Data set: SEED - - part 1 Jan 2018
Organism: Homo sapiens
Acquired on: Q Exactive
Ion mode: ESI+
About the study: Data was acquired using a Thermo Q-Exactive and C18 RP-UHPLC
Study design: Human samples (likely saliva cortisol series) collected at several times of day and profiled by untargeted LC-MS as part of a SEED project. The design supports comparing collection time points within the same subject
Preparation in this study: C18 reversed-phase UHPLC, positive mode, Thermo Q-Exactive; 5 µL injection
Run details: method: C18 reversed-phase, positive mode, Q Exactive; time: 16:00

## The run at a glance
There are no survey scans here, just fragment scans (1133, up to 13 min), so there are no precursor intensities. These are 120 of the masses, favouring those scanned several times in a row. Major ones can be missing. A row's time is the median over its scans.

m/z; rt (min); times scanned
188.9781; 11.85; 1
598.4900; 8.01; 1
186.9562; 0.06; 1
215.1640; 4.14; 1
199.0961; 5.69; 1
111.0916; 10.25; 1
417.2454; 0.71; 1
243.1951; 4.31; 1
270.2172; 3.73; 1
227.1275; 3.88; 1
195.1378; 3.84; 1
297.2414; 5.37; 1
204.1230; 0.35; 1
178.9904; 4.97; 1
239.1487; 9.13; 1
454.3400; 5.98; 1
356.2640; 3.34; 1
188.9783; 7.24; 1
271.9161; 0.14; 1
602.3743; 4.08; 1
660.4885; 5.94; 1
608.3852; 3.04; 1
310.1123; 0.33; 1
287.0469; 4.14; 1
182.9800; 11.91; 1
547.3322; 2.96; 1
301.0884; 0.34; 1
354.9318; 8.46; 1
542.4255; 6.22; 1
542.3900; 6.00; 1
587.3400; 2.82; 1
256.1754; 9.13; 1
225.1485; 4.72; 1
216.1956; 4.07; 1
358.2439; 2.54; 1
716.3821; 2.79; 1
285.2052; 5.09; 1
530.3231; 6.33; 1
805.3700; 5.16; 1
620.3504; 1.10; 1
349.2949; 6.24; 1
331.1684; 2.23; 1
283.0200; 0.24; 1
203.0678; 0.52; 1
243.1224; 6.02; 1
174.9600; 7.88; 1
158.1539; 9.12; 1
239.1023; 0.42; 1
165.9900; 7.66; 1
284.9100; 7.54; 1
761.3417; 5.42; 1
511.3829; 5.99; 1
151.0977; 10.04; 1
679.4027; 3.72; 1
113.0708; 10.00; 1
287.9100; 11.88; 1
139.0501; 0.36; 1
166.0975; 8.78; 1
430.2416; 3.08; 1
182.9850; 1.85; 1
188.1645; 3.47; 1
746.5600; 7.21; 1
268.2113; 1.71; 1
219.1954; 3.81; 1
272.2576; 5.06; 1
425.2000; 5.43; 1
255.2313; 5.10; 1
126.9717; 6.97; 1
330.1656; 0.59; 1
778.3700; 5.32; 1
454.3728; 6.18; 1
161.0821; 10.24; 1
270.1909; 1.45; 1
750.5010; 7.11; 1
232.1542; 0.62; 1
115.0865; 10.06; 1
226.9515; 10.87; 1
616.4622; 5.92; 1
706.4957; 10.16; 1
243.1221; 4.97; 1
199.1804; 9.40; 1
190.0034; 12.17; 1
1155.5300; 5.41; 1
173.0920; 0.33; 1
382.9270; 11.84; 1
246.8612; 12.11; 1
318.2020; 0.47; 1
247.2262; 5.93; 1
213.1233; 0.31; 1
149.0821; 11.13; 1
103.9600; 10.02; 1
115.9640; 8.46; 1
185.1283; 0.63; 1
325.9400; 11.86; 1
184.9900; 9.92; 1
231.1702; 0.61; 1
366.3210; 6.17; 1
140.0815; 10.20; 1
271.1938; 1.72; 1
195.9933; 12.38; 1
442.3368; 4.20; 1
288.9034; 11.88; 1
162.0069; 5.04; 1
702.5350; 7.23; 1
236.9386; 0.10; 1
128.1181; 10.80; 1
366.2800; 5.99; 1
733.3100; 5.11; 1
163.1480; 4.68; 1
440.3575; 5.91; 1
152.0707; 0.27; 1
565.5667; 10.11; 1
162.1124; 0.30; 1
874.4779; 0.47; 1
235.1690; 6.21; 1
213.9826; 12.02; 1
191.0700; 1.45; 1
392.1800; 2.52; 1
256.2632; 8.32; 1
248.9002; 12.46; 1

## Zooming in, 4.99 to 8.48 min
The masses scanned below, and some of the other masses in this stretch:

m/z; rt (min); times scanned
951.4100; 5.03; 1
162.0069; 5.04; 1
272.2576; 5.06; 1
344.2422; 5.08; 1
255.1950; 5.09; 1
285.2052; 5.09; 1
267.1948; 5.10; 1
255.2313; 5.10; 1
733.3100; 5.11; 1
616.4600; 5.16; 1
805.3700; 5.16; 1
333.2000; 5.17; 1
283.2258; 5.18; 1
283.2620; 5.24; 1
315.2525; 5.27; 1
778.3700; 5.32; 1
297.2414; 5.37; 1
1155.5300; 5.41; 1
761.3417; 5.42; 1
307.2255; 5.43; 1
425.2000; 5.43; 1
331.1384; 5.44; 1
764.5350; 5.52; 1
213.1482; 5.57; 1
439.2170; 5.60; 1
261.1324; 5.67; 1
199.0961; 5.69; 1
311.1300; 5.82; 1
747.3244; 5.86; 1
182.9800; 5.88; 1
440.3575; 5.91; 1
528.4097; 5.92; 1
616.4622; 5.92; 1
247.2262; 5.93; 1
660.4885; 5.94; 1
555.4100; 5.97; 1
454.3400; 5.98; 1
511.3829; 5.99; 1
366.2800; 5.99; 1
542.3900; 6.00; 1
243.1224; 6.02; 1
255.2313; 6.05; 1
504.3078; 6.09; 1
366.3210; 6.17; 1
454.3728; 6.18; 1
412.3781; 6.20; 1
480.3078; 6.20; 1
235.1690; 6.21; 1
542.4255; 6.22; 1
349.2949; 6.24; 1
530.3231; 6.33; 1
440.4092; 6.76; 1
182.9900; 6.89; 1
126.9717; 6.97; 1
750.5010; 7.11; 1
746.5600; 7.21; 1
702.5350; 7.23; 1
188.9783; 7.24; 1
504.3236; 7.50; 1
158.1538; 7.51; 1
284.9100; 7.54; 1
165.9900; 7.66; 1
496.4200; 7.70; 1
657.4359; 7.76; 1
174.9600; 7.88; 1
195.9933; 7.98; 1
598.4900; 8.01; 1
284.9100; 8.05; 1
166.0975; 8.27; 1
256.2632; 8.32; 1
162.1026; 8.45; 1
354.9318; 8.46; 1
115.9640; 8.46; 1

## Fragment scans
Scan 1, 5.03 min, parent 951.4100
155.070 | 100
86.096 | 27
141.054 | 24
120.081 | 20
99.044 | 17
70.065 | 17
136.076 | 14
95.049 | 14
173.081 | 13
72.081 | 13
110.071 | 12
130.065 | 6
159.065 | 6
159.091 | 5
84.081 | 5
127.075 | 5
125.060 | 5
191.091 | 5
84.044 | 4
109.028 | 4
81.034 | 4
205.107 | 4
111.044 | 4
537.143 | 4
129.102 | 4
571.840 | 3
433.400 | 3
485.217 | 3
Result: Low-mass fragments fit 159.091 C10H11N2+, 155.070 C8H11O3+, 141.054 C7H9O3+, 136.076 C8H10NO+, 130.065 C9H8N+, 120.081 C8H10N+, 110.071 C5H8N3+, 99.044 C5H7O2+, 95.049 C6H7O+, 86.096 C5H12N+, 84.081 C5H10N+, 72.081 C4H10N+, 70.065 C4H8N+. Often a marker: 120.081 (phenylalanine immonium), 86.096 (leucine or isoleucine immonium), 70.065 (proline immonium); isomers are possible. Formula: undetermined. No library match.

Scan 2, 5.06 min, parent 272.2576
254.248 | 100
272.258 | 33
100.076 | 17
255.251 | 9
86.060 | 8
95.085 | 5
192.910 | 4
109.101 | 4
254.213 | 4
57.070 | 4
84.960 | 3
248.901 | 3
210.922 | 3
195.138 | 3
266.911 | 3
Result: Ion C16H34NO2+, likely [M+H]+ of C16H33NO2; structure open.
Assigned peaks:
  272.258 = C16H34NO2+ (precursor)
  254.248 = C16H32NO+ (H2O lost)
  100.076 = C5H10NO+
  95.085 = C7H11+
  86.060 = C4H8NO+
Structure candidates for C16H33NO2 [M+H]+, most likely first:
  CCCCCCCCCCCCN1CCOC(O)C1 (in silico), p=0.11
  not listed, p=0.89

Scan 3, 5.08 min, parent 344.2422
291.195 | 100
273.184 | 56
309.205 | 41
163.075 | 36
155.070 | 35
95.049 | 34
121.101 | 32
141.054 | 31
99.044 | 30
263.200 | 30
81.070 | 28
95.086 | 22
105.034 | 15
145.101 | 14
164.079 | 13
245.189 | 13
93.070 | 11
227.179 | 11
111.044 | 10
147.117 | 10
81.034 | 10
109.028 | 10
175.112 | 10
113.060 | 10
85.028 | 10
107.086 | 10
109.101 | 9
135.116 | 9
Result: Ion C18H34NO5+, likely [M+NH4]+ of C18H30O5; structure open.
Assigned peaks:
  309.205 = C18H29O4+ (H2O + NH3 lost)
  291.195 = C18H27O3+ (2 H2O + NH3 lost)
  273.184 = C18H25O2+
  263.200 = C17H27O2+
  227.179 = C17H23+
  175.112 = C12H15O+
  163.075 = C10H11O2+
  155.070 = C8H11O3+
  147.117 = C11H15+
  145.101 = C11H13+
  141.054 = C7H9O3+
  135.116 = C10H15+
  121.101 = C9H13+
  113.060 = C6H9O2+
  111.044 = C6H7O2+
  109.101 = C8H13+
  109.028 = C6H5O2+
  107.086 = C8H11+
  105.034 = C7H5O+
  99.044 = C5H7O2+
  95.086 = C7H11+
  95.049 = C6H7O+
  93.070 = C7H9+
  85.028 = C4H5O2+
  81.070 = C6H9+
  81.034 = C5H5O+

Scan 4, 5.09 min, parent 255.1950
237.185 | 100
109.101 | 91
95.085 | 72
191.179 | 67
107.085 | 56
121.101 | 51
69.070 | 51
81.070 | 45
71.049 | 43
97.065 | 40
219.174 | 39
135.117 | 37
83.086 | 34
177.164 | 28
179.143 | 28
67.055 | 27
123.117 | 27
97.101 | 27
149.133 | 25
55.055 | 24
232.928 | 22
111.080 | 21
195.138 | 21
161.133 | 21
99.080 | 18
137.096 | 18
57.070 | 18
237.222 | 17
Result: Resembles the [M+H-H2O]+ spectrum of 8-hydroxy-8-(3-octyloxiran-2-yl)octanoic acid (CCCCCCCCC1OC1C(O)CCCCCCC(=O)O, m/z 297.2424); the precursor differs by -C3H6. 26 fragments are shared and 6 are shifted. That gives C15H27O3+. The link is tentative.
Assigned peaks:
  237.185 = C15H25O2+ (H2O lost)
  219.174 = C15H23O+ (2 H2O lost)
  191.179 = C14H23+ (CH2O2 + H2O lost)
  179.143 = C12H19O+ (C3H8O2 lost)
  161.133 = C12H17+
  149.133 = C11H17+
  137.096 = C9H13O+
  135.117 = C10H15+
  123.117 = C9H15+
  121.101 = C9H13+
  111.080 = C7H11O+
  109.101 = C8H13+
  107.085 = C8H11+
  99.080 = C6H11O+
  97.101 = C7H13+
  97.065 = C6H9O+
  95.085 = C7H11+
  83.086 = C6H11+
  81.070 = C6H9+
  69.070 = C5H9+
  67.055 = C5H7+
  57.070 = C4H9+
  55.055 = C4H7+

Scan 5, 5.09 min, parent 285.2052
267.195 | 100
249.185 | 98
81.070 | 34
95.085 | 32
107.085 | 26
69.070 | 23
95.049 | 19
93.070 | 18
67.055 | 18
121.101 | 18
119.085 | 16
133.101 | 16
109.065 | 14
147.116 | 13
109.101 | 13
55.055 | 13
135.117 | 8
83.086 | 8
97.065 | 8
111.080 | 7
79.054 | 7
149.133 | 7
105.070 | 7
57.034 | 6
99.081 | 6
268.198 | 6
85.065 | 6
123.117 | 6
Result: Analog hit: FA 18:2;O3 | [M+H-H2O]+ | delta -26.0157 | -C2H2. 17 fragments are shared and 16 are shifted. Ion formula C16H29O4+. The link is tentative.
Assigned peaks:
  267.195 = C16H27O3+ (H2O lost)
  249.185 = C16H25O2+ (2 H2O lost)
  149.133 = C11H17+
  147.116 = C11H15+
  135.117 = C10H15+
  133.101 = C10H13+
  123.117 = C9H15+
  121.101 = C9H13+
  119.085 = C9H11+
  111.080 = C7H11O+
  109.101 = C8H13+
  109.065 = C7H9O+
  107.085 = C8H11+
  105.070 = C8H9+
  99.081 = C6H11O+
  97.065 = C6H9O+
  95.085 = C7H11+
  95.049 = C6H7O+
  93.070 = C7H9+
  85.065 = C5H9O+
  83.086 = C6H11+
  81.070 = C6H9+
  79.054 = C6H7+
  69.070 = C5H9+
  67.055 = C5H7+
  57.034 = C3H5O+
  55.055 = C4H7+

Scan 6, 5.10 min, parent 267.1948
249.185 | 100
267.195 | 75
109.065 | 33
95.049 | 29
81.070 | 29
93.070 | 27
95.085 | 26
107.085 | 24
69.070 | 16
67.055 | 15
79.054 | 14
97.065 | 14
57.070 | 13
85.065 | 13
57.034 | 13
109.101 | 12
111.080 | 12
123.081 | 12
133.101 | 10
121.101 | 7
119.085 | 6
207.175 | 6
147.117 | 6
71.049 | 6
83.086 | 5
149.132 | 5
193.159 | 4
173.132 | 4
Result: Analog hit: FA 18:2;O3 | [M+H-2H2O]+ | delta -26.0157 | -C2H2. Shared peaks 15, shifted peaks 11. Ion formula C16H27O3+. The scaffold is a hypothesis.
Assigned peaks:
  267.195 = C16H27O3+ (precursor)
  249.185 = C16H25O2+ (H2O lost)
  173.132 = C13H17+
  149.132 = C11H17+
  147.117 = C11H15+
  133.101 = C10H13+
  123.081 = C8H11O+
  121.101 = C9H13+
  119.085 = C9H11+
  111.080 = C7H11O+
  109.101 = C8H13+
  109.065 = C7H9O+
  107.085 = C8H11+
  97.065 = C6H9O+
  95.085 = C7H11+
  95.049 = C6H7O+
  93.070 = C7H9+
  83.086 = C6H11+
  81.070 = C6H9+
  79.054 = C6H7+
  71.049 = C4H7O+
  69.070 = C5H9+
  67.055 = C5H7+
  57.070 = C4H9+

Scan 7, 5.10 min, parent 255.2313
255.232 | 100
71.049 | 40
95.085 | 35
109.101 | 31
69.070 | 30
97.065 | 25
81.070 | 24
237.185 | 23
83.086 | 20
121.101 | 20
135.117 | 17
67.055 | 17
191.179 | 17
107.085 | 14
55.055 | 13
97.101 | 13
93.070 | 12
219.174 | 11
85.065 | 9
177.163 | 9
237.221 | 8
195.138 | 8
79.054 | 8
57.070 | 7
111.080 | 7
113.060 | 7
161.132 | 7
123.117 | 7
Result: The ion is C16H31O2+.
Assigned peaks:
  255.232 = C16H31O2+ (precursor)
  237.221 = C16H29O+ (H2O lost)
  191.179 = C14H23+
  177.163 = C13H21+
  135.117 = C10H15+
  123.117 = C9H15+
  121.101 = C9H13+
  113.060 = C6H9O2+
  111.080 = C7H11O+
  109.101 = C8H13+
  107.085 = C8H11+
  97.101 = C7H13+
  97.065 = C6H9O+
  95.085 = C7H11+
  93.070 = C7H9+
  85.065 = C5H9O+
  83.086 = C6H11+
  81.070 = C6H9+
  79.054 = C6H7+
  71.049 = C4H7O+
  69.070 = C5H9+
  67.055 = C5H7+
  57.070 = C4H9+
  55.055 = C4H7+

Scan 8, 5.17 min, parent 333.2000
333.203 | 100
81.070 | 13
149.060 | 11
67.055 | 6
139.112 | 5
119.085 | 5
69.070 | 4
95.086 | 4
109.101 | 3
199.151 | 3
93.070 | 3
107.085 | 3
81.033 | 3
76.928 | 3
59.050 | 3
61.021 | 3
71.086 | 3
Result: Low-mass fragments fit 139.112 C9H15O+, 119.085 C9H11+, 109.101 C8H13+, 107.085 C8H11+, 95.086 C7H11+, 93.070 C7H9+, 81.070 C6H9+, 81.033 C5H5O+, 71.086 C5H11+, 69.070 C5H9+, 67.055 C5H7+, 59.050 C3H7O+. Formula: undetermined. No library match.

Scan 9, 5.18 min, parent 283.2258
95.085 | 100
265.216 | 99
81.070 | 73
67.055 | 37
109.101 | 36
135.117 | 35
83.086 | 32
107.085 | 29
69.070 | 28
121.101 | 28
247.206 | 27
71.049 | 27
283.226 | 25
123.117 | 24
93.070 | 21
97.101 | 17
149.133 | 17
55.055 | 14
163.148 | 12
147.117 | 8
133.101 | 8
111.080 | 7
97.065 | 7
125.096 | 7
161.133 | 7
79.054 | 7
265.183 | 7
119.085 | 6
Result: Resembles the [M+H]+ spectrum of FA 16:1 (m/z 255.2319); the precursor differs by +CO. (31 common, 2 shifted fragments) Ion C17H31O3+, neutral C17H30O3. The link is tentative.
Assigned peaks:
  283.226 = C17H31O3+ (precursor)
  265.216 = C17H29O2+ (H2O lost)
  247.206 = C17H27O+ (2 H2O lost)
  163.148 = C12H19+
  149.133 = C11H17+
  135.117 = C10H15+
  125.096 = C8H13O+
  123.117 = C9H15+
  121.101 = C9H13+
  111.080 = C7H11O+
  109.101 = C8H13+
  107.085 = C8H11+
  97.101 = C7H13+
  97.065 = C6H9O+
  95.085 = C7H11+
  93.070 = C7H9+
  83.086 = C6H11+
  81.070 = C6H9+
  79.054 = C6H7+
  71.049 = C4H7O+
  69.070 = C5H9+
  67.055 = C5H7+
  55.055 = C4H7+

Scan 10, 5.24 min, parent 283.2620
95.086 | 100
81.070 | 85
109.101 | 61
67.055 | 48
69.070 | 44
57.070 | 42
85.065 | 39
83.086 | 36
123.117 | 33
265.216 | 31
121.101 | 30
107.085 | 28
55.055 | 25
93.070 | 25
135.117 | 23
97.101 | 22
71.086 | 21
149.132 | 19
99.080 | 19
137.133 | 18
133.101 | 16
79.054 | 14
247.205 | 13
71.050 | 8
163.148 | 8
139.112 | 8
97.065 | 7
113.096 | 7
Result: Ion C18H35O2+, likely [M+H]+ of C18H34O2; structure open.
Assigned peaks:
  149.132 = C11H17+
  139.112 = C9H15O+
  137.133 = C10H17+
  135.117 = C10H15+
  133.101 = C10H13+
  123.117 = C9H15+
  121.101 = C9H13+
  113.096 = C7H13O+
  109.101 = C8H13+
  107.085 = C8H11+
  99.080 = C6H11O+
  97.101 = C7H13+
  97.065 = C6H9O+
  95.086 = C7H11+
  93.070 = C7H9+
  85.065 = C5H9O+
  83.086 = C6H11+
  81.070 = C6H9+
  79.054 = C6H7+
  71.086 = C5H11+
  71.050 = C4H7O+
  69.070 = C5H9+
  67.055 = C5H7+
  57.070 = C4H9+
  55.055 = C4H7+

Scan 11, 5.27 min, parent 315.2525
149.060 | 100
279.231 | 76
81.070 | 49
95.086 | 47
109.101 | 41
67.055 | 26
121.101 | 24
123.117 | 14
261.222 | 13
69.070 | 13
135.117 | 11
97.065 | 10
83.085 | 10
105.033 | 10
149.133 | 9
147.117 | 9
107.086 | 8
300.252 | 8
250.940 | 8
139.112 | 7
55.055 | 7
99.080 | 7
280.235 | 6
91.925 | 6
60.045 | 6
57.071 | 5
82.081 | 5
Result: Level 3: C18H34O4 | [M+H]+ | FA 18:1;O2 or isomer. Could also be 8-hydroxy-8-(3-octyloxiran-2-yl)octanoic acid.
Assigned peaks:
  279.231 = C18H31O2+ (2 H2O lost)
  261.222 = C18H29O+ (3 H2O lost)
  149.133 = C11H17+
  147.117 = C11H15+
  135.117 = C10H15+
  123.117 = C9H15+
  121.101 = C9H13+
  109.101 = C8H13+
  107.086 = C8H11+
  105.033 = C7H5O+
  99.080 = C6H11O+
  95.086 = C7H11+
  83.085 = C6H11+
  81.070 = C6H9+
  69.070 = C5H9+
  67.055 = C5H7+
  57.071 = C4H9+
  55.055 = C4H7+

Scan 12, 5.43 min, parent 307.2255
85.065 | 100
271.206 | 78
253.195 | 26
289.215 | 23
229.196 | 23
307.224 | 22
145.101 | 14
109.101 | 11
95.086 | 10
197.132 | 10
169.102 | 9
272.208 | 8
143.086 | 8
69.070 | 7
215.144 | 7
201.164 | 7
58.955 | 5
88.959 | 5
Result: The ion is C19H31O3+.
Assigned peaks:
  307.224 = C19H31O3+ (precursor)
  289.215 = C19H29O2+ (H2O lost)
  271.206 = C19H27O+ (2 H2O lost)
  253.195 = C19H25+ (3 H2O lost)
  229.196 = C17H25+ (C2H6O3 lost)
  201.164 = C15H21+
  145.101 = C11H13+
  143.086 = C11H11+
  109.101 = C8H13+
  95.086 = C7H11+
  85.065 = C5H9O+
  69.070 = C5H9+

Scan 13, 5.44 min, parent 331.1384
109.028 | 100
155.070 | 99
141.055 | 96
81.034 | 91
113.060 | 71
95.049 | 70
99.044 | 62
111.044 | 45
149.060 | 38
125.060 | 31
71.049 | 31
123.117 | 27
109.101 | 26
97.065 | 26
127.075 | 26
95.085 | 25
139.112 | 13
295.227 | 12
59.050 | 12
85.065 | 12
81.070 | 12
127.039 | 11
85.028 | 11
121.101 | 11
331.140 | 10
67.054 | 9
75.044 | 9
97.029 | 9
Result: Tentative composition C15H23O8+.
Assigned peaks:
  331.140 = C15H23O8+ (precursor)
  155.070 = C8H11O3+
  149.060 = C9H9O2+
  141.055 = C7H9O3+
  139.112 = C9H15O+
  127.075 = C7H11O2+
  127.039 = C6H7O3+
  125.060 = C7H9O2+
  123.117 = C9H15+
  121.101 = C9H13+
  113.060 = C6H9O2+
  111.044 = C6H7O2+
  109.101 = C8H13+
  109.028 = C6H5O2+
  99.044 = C5H7O2+
  97.065 = C6H9O+
  97.029 = C5H5O2+
  95.085 = C7H11+
  95.049 = C6H7O+
  85.065 = C5H9O+
  85.028 = C4H5O2+
  81.070 = C6H9+
  81.034 = C5H5O+
  75.044 = C3H7O2+
  71.049 = C4H7O+
  67.054 = C5H7+
  59.050 = C3H7O+

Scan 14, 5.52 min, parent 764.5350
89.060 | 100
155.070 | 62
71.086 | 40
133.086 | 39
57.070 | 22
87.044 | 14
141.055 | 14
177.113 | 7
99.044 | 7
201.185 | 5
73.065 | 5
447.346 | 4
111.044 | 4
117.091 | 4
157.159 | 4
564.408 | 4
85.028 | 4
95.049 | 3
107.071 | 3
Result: Ion C36H78NO15+, likely [M+NH4]+ of C36H74O15; structure open.
Assigned peaks:
  201.185 = C12H25O2+
  177.113 = C8H17O4+
  157.159 = C10H21O+
  155.070 = C8H11O3+
  141.055 = C7H9O3+
  133.086 = C6H13O3+
  117.091 = C6H13O2+
  111.044 = C6H7O2+
  99.044 = C5H7O2+
  89.060 = C4H9O2+
  87.044 = C4H7O2+
  73.065 = C4H9O+
  71.086 = C5H11+
  57.070 = C4H9+
Structure candidates for C36H74O15 [M+NH4]+, most likely first:
  CCCCCCCCOCCOCCOCCOCCOCCOCCOCCOCCOCCOCCOCCOCCOCCOCCO, p=0.29
  not listed, p=0.71

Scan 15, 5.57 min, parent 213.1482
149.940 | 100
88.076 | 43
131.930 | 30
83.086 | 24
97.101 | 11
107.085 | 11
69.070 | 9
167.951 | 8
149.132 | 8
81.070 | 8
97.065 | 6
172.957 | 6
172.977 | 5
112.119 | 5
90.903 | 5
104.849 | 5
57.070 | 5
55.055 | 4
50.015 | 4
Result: The ion is C12H21O3+. Much of the strong signal is not assigned to this ion.

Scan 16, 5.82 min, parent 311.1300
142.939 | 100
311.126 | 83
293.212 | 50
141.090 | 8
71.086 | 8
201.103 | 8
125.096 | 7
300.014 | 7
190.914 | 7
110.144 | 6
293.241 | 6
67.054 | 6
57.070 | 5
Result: Low-mass fragments fit 125.096 C8H13O+, 71.086 C5H11+, 67.054 C5H7+, 57.070 C4H9+. Formula: undetermined. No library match.

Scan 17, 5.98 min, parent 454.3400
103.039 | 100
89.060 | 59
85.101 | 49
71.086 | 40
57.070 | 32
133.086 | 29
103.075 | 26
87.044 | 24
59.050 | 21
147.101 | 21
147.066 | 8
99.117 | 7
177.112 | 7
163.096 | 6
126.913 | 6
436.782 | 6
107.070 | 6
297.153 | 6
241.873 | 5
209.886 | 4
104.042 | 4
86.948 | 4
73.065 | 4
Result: Ion C22H48NO8+, likely [M+NH4]+ of C22H44O8; structure open.
Assigned peaks:
  297.153 = C12H25O8+
  177.112 = C8H17O4+
  163.096 = C7H15O4+
  147.101 = C7H15O3+
  147.066 = C6H11O4+
  133.086 = C6H13O3+
  107.070 = C4H11O3+
  103.075 = C5H11O2+
  103.039 = C4H7O3+
  99.117 = C7H15+
  89.060 = C4H9O2+
  87.044 = C4H7O2+
  85.101 = C6H13+
  71.086 = C5H11+
  59.050 = C3H7O+
  57.070 = C4H9+
Structure candidates for C22H44O8 [M+NH4]+, most likely first:
  CCCCCCCCCCOCCOCCOCCOCCOCCOCC(=O)O, p=0.24
  not listed, p=0.76

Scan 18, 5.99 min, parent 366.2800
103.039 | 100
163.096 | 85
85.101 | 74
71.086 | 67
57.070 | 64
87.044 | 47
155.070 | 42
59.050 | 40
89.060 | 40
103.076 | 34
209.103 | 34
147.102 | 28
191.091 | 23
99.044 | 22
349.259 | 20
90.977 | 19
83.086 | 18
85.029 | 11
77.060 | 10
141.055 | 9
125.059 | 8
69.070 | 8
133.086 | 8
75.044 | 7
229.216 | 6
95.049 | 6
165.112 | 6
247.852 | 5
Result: Low-mass fragments fit 147.102 C7H15O3+, 141.055 C7H9O3+, 133.086 C6H13O3+, 125.059 C7H9O2+, 103.076 C5H11O2+, 103.039 C4H7O3+, 99.044 C5H7O2+, 95.049 C6H7O+, 89.060 C4H9O2+, 87.044 C4H7O2+, 85.101 C6H13+, 85.029 C4H5O2+, 83.086 C6H11+, 77.060 C3H9O2+, 75.044 C3H7O2+, 71.086 C5H11+, 69.070 C5H9+, 59.050 C3H7O+, 57.070 C4H9+. Often a marker: 89.060 (polyethylene glycol unit); isomers are possible. Formula: undetermined. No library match.

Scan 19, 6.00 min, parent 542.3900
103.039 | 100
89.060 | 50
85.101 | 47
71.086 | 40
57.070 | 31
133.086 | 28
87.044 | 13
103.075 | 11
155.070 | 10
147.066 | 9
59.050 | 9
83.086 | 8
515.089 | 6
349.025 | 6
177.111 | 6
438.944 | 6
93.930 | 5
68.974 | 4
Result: Ion C26H56NO10+, likely [M+NH4]+ of C26H52O10; structure open.
Assigned peaks:
  155.070 = C8H11O3+
  147.066 = C6H11O4+
  133.086 = C6H13O3+
  103.075 = C5H11O2+
  103.039 = C4H7O3+
  89.060 = C4H9O2+
  87.044 = C4H7O2+
  85.101 = C6H13+
  83.086 = C6H11+
  71.086 = C5H11+
  59.050 = C3H7O+
  57.070 = C4H9+
Structure candidates for C26H52O10 [M+NH4]+, most likely first:
  CCCCCCCCCCOCCOCCOCCOCCOCCOCCOCCOCC(=O)O, p=0.50
  CCCCCCOCCOCCOCCOCCOCCOCCOCCOCC(=O)OC(C)(C)C, p=0.18
  not listed, p=0.32

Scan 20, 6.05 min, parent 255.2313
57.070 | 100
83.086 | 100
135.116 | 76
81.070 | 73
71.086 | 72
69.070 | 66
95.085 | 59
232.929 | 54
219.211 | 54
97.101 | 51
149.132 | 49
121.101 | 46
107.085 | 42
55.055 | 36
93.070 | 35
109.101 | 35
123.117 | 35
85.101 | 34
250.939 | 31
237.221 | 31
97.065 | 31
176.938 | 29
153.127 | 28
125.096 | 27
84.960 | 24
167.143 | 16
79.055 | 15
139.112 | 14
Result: The ion is C16H31O2+.
Assigned peaks:
  237.221 = C16H29O+ (H2O lost)
  219.211 = C16H27+ (2 H2O lost)
  167.143 = C11H19O+ (C5H12O lost)
  153.127 = C10H17O+
  139.112 = C9H15O+
  135.116 = C10H15+
  125.096 = C8H13O+
  123.117 = C9H15+
  121.101 = C9H13+
  109.101 = C8H13+
  107.085 = C8H11+
  97.101 = C7H13+
  97.065 = C6H9O+
  95.085 = C7H11+
  93.070 = C7H9+
  85.101 = C6H13+
  83.086 = C6H11+
  81.070 = C6H9+
  79.055 = C6H7+
  71.086 = C5H11+
  69.070 = C5H9+
  57.070 = C4H9+
  55.055 = C4H7+

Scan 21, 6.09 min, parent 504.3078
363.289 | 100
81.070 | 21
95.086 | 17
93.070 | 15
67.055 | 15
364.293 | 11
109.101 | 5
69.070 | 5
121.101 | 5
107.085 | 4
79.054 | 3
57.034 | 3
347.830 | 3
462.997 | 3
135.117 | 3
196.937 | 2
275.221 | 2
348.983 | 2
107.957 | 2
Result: Fragments are those of a lysophosphatidylethanolamine. Mass fits LPE 20:3, C25H46NO7P, as [M+H]+.
Assigned peaks:
  363.289 = C23H39O3+
  121.101 = C9H13+
  109.101 = C8H13+
  95.086 = C7H11+
  93.070 = C7H9+
  81.070 = C6H9+
  69.070 = C5H9+
  67.055 = C5H7+

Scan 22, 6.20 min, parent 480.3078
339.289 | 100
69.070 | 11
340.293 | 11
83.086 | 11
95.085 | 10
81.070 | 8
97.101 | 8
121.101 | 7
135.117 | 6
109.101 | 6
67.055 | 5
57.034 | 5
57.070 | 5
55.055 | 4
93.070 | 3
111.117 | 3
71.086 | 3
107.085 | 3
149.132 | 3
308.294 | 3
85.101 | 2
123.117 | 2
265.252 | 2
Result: Level 3: LPE 18:1 | C23H46NO7P | [M+H]+.
Assigned peaks:
  339.289 = C21H39O3+
  135.117 = C10H15+
  121.101 = C9H13+
  109.101 = C8H13+
  97.101 = C7H13+
  95.085 = C7H11+
  83.086 = C6H11+
  81.070 = C6H9+
  69.070 = C5H9+
  67.055 = C5H7+
  57.070 = C4H9+
  57.034 = C3H5O+

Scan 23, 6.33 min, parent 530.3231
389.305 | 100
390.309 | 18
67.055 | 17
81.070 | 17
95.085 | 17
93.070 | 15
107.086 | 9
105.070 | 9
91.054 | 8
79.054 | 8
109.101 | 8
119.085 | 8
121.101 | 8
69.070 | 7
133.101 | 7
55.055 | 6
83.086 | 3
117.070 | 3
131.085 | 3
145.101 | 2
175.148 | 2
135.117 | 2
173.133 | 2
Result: Lipid: LPE 22:4 (C27H48NO7P, [M+H]+).
Assigned peaks:
  389.305 = C25H41O3+
  133.101 = C10H13+
  121.101 = C9H13+
  119.085 = C9H11+
  109.101 = C8H13+
  107.086 = C8H11+
  105.070 = C8H9+
  95.085 = C7H11+
  93.070 = C7H9+
  91.054 = C7H7+
  81.070 = C6H9+
  79.054 = C6H7+
  69.070 = C5H9+
  67.055 = C5H7+
  55.055 = C4H7+

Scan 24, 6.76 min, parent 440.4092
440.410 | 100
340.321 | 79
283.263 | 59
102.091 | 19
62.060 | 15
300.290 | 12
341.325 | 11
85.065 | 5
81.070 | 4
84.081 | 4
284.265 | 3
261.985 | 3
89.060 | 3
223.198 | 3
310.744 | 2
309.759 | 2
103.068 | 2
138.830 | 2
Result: Ion C27H54NO3+, likely [M+H]+ of C27H53NO3; structure open. Likely class: Fatty Acyls.
Assigned peaks:
  440.410 = C27H54NO3+ (precursor)
  340.321 = C21H42NO2+
  300.290 = C18H38NO2+
  283.263 = C18H35O2+
  102.091 = C5H12NO+
  85.065 = C5H9O+
  84.081 = C5H10N+
  81.070 = C6H9+
  62.060 = C2H8NO+
Structure candidates for C27H53NO3 [M+H]+, most likely first:
  CCCCCCCCCCCCCCCC(=O)OCCN1C(C)(C)CC(O)CC1(C)C (in silico), p=0.20
  not listed, p=0.80

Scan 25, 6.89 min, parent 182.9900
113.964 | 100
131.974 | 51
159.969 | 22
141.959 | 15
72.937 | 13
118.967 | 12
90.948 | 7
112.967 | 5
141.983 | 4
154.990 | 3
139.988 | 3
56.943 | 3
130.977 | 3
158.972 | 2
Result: Likely inorganic or metal-containing ion.

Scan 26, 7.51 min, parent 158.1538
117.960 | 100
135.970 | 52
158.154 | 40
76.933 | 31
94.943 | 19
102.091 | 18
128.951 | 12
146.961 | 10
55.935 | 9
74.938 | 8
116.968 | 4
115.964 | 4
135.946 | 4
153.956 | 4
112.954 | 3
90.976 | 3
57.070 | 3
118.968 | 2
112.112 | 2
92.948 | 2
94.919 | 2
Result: Tentative composition C9H20NO+. Much of the strong signal is not assigned to this ion.

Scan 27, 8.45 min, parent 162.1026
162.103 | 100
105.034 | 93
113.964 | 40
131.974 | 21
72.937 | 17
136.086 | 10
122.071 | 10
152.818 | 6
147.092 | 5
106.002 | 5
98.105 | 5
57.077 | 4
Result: The ion is C9H12N3+. This scan alone may not settle the call.

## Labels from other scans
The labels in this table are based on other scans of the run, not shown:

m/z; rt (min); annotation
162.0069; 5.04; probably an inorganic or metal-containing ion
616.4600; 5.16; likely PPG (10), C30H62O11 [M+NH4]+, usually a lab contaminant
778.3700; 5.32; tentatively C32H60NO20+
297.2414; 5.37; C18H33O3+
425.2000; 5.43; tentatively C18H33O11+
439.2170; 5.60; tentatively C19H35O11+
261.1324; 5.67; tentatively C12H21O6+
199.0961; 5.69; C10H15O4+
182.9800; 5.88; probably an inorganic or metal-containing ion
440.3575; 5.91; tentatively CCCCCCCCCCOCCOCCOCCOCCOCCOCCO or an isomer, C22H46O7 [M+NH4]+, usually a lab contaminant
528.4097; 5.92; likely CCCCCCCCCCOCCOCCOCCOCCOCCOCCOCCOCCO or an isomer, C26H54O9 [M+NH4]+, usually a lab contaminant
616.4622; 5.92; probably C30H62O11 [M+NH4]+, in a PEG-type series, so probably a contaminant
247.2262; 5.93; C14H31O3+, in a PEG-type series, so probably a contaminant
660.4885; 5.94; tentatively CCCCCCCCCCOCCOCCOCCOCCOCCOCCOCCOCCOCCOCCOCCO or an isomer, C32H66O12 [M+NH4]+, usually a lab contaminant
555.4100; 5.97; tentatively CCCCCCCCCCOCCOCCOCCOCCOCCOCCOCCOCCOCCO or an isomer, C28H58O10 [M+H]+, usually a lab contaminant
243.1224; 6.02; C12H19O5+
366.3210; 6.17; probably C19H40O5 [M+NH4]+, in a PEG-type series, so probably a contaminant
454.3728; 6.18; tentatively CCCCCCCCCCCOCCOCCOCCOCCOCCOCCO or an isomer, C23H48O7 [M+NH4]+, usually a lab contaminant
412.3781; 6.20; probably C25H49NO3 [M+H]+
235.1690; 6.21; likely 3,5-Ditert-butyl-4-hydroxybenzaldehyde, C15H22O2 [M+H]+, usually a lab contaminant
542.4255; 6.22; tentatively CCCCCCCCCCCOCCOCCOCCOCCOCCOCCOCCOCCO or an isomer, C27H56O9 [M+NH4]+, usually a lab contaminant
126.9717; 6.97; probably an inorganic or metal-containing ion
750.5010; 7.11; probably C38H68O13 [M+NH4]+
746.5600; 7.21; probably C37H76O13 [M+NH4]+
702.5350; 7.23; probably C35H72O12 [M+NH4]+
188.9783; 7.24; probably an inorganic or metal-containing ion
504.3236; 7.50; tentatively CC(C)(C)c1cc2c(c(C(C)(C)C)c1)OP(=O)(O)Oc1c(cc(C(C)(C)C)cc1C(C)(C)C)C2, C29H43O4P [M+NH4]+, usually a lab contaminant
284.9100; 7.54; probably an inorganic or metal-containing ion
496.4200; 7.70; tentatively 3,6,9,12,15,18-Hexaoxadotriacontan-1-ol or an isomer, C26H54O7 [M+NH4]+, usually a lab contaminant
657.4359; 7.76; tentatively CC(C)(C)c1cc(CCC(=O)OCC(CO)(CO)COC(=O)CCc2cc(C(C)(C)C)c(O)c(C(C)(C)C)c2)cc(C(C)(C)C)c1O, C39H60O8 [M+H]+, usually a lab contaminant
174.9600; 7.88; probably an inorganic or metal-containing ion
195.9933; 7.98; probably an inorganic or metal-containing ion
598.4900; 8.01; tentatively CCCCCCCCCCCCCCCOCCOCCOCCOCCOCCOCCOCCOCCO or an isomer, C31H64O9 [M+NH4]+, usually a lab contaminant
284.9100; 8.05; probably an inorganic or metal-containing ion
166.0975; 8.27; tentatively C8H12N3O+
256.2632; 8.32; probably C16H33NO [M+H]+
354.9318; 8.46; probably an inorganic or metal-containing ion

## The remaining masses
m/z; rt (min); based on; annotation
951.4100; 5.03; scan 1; unknown
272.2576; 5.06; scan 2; probably C16H33NO2 [M+H]+
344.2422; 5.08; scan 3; probably C18H30O5 [M+NH4]+
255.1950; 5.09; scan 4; C15H27O3+
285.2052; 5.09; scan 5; C16H29O4+
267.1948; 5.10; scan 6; C16H27O3+
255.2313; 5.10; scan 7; C16H31O2+
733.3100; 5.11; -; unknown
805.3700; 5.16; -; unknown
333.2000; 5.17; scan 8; unknown
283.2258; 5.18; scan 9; probably C17H30O3 [M+H]+
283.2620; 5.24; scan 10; probably C18H34O2 [M+H]+
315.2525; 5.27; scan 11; tentatively FA 18:1;O2 or an isomer, C18H34O4 [M+H]+
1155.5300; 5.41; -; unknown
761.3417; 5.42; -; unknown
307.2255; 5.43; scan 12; C19H31O3+
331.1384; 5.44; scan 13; tentatively C15H23O8+
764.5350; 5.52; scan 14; probably C36H74O15 [M+NH4]+
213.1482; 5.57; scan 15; probably C12H21O3+ (the spectrum may be mixed)
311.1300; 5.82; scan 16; unknown
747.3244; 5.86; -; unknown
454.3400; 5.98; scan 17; probably C22H44O8 [M+NH4]+
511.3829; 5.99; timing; probably [M+H]+ of the molecule that gives 528.4097 (likely CCCCCCCCCCOCCOCCOCCOCCOCCOCCOCCOCCO or an isomer), usually a lab contaminant
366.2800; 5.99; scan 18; unknown
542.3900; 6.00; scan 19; probably C26H52O10 [M+NH4]+
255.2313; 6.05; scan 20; C16H31O2+
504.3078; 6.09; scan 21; LPE 20:3, C25H46NO7P [M+H]+
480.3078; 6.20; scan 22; LPE 18:1, C23H46NO7P [M+H]+
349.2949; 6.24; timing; probably [M+H]+ of the molecule that gives 366.3210 (C19H40O5), in a PEG-type series, so probably a contaminant
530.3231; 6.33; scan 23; LPE 22:4, C27H48NO7P [M+H]+
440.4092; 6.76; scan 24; probably C27H53NO3 [M+H]+
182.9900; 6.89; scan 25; probably an inorganic or metal-containing ion
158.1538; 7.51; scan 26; tentatively C9H20NO+ (the spectrum may be mixed)
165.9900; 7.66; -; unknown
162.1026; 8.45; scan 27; probably C9H12N3+
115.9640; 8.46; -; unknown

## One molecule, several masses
- At 5.92 min, 2 masses probably come from one molecule, likely CCCCCCCCCCOCCOCCOCCOCCOCCOCCOCCOCCO or an isomer (C26H54O9), usually a lab contaminant: 528.4097 [M+NH4]+ and 511.3829 [M+H]+.
- At 6.17 min, 2 masses probably come from one molecule, C19H40O5, in a PEG-type series, so probably a contaminant: 366.3210 [M+NH4]+ and 349.2949 [M+H]+.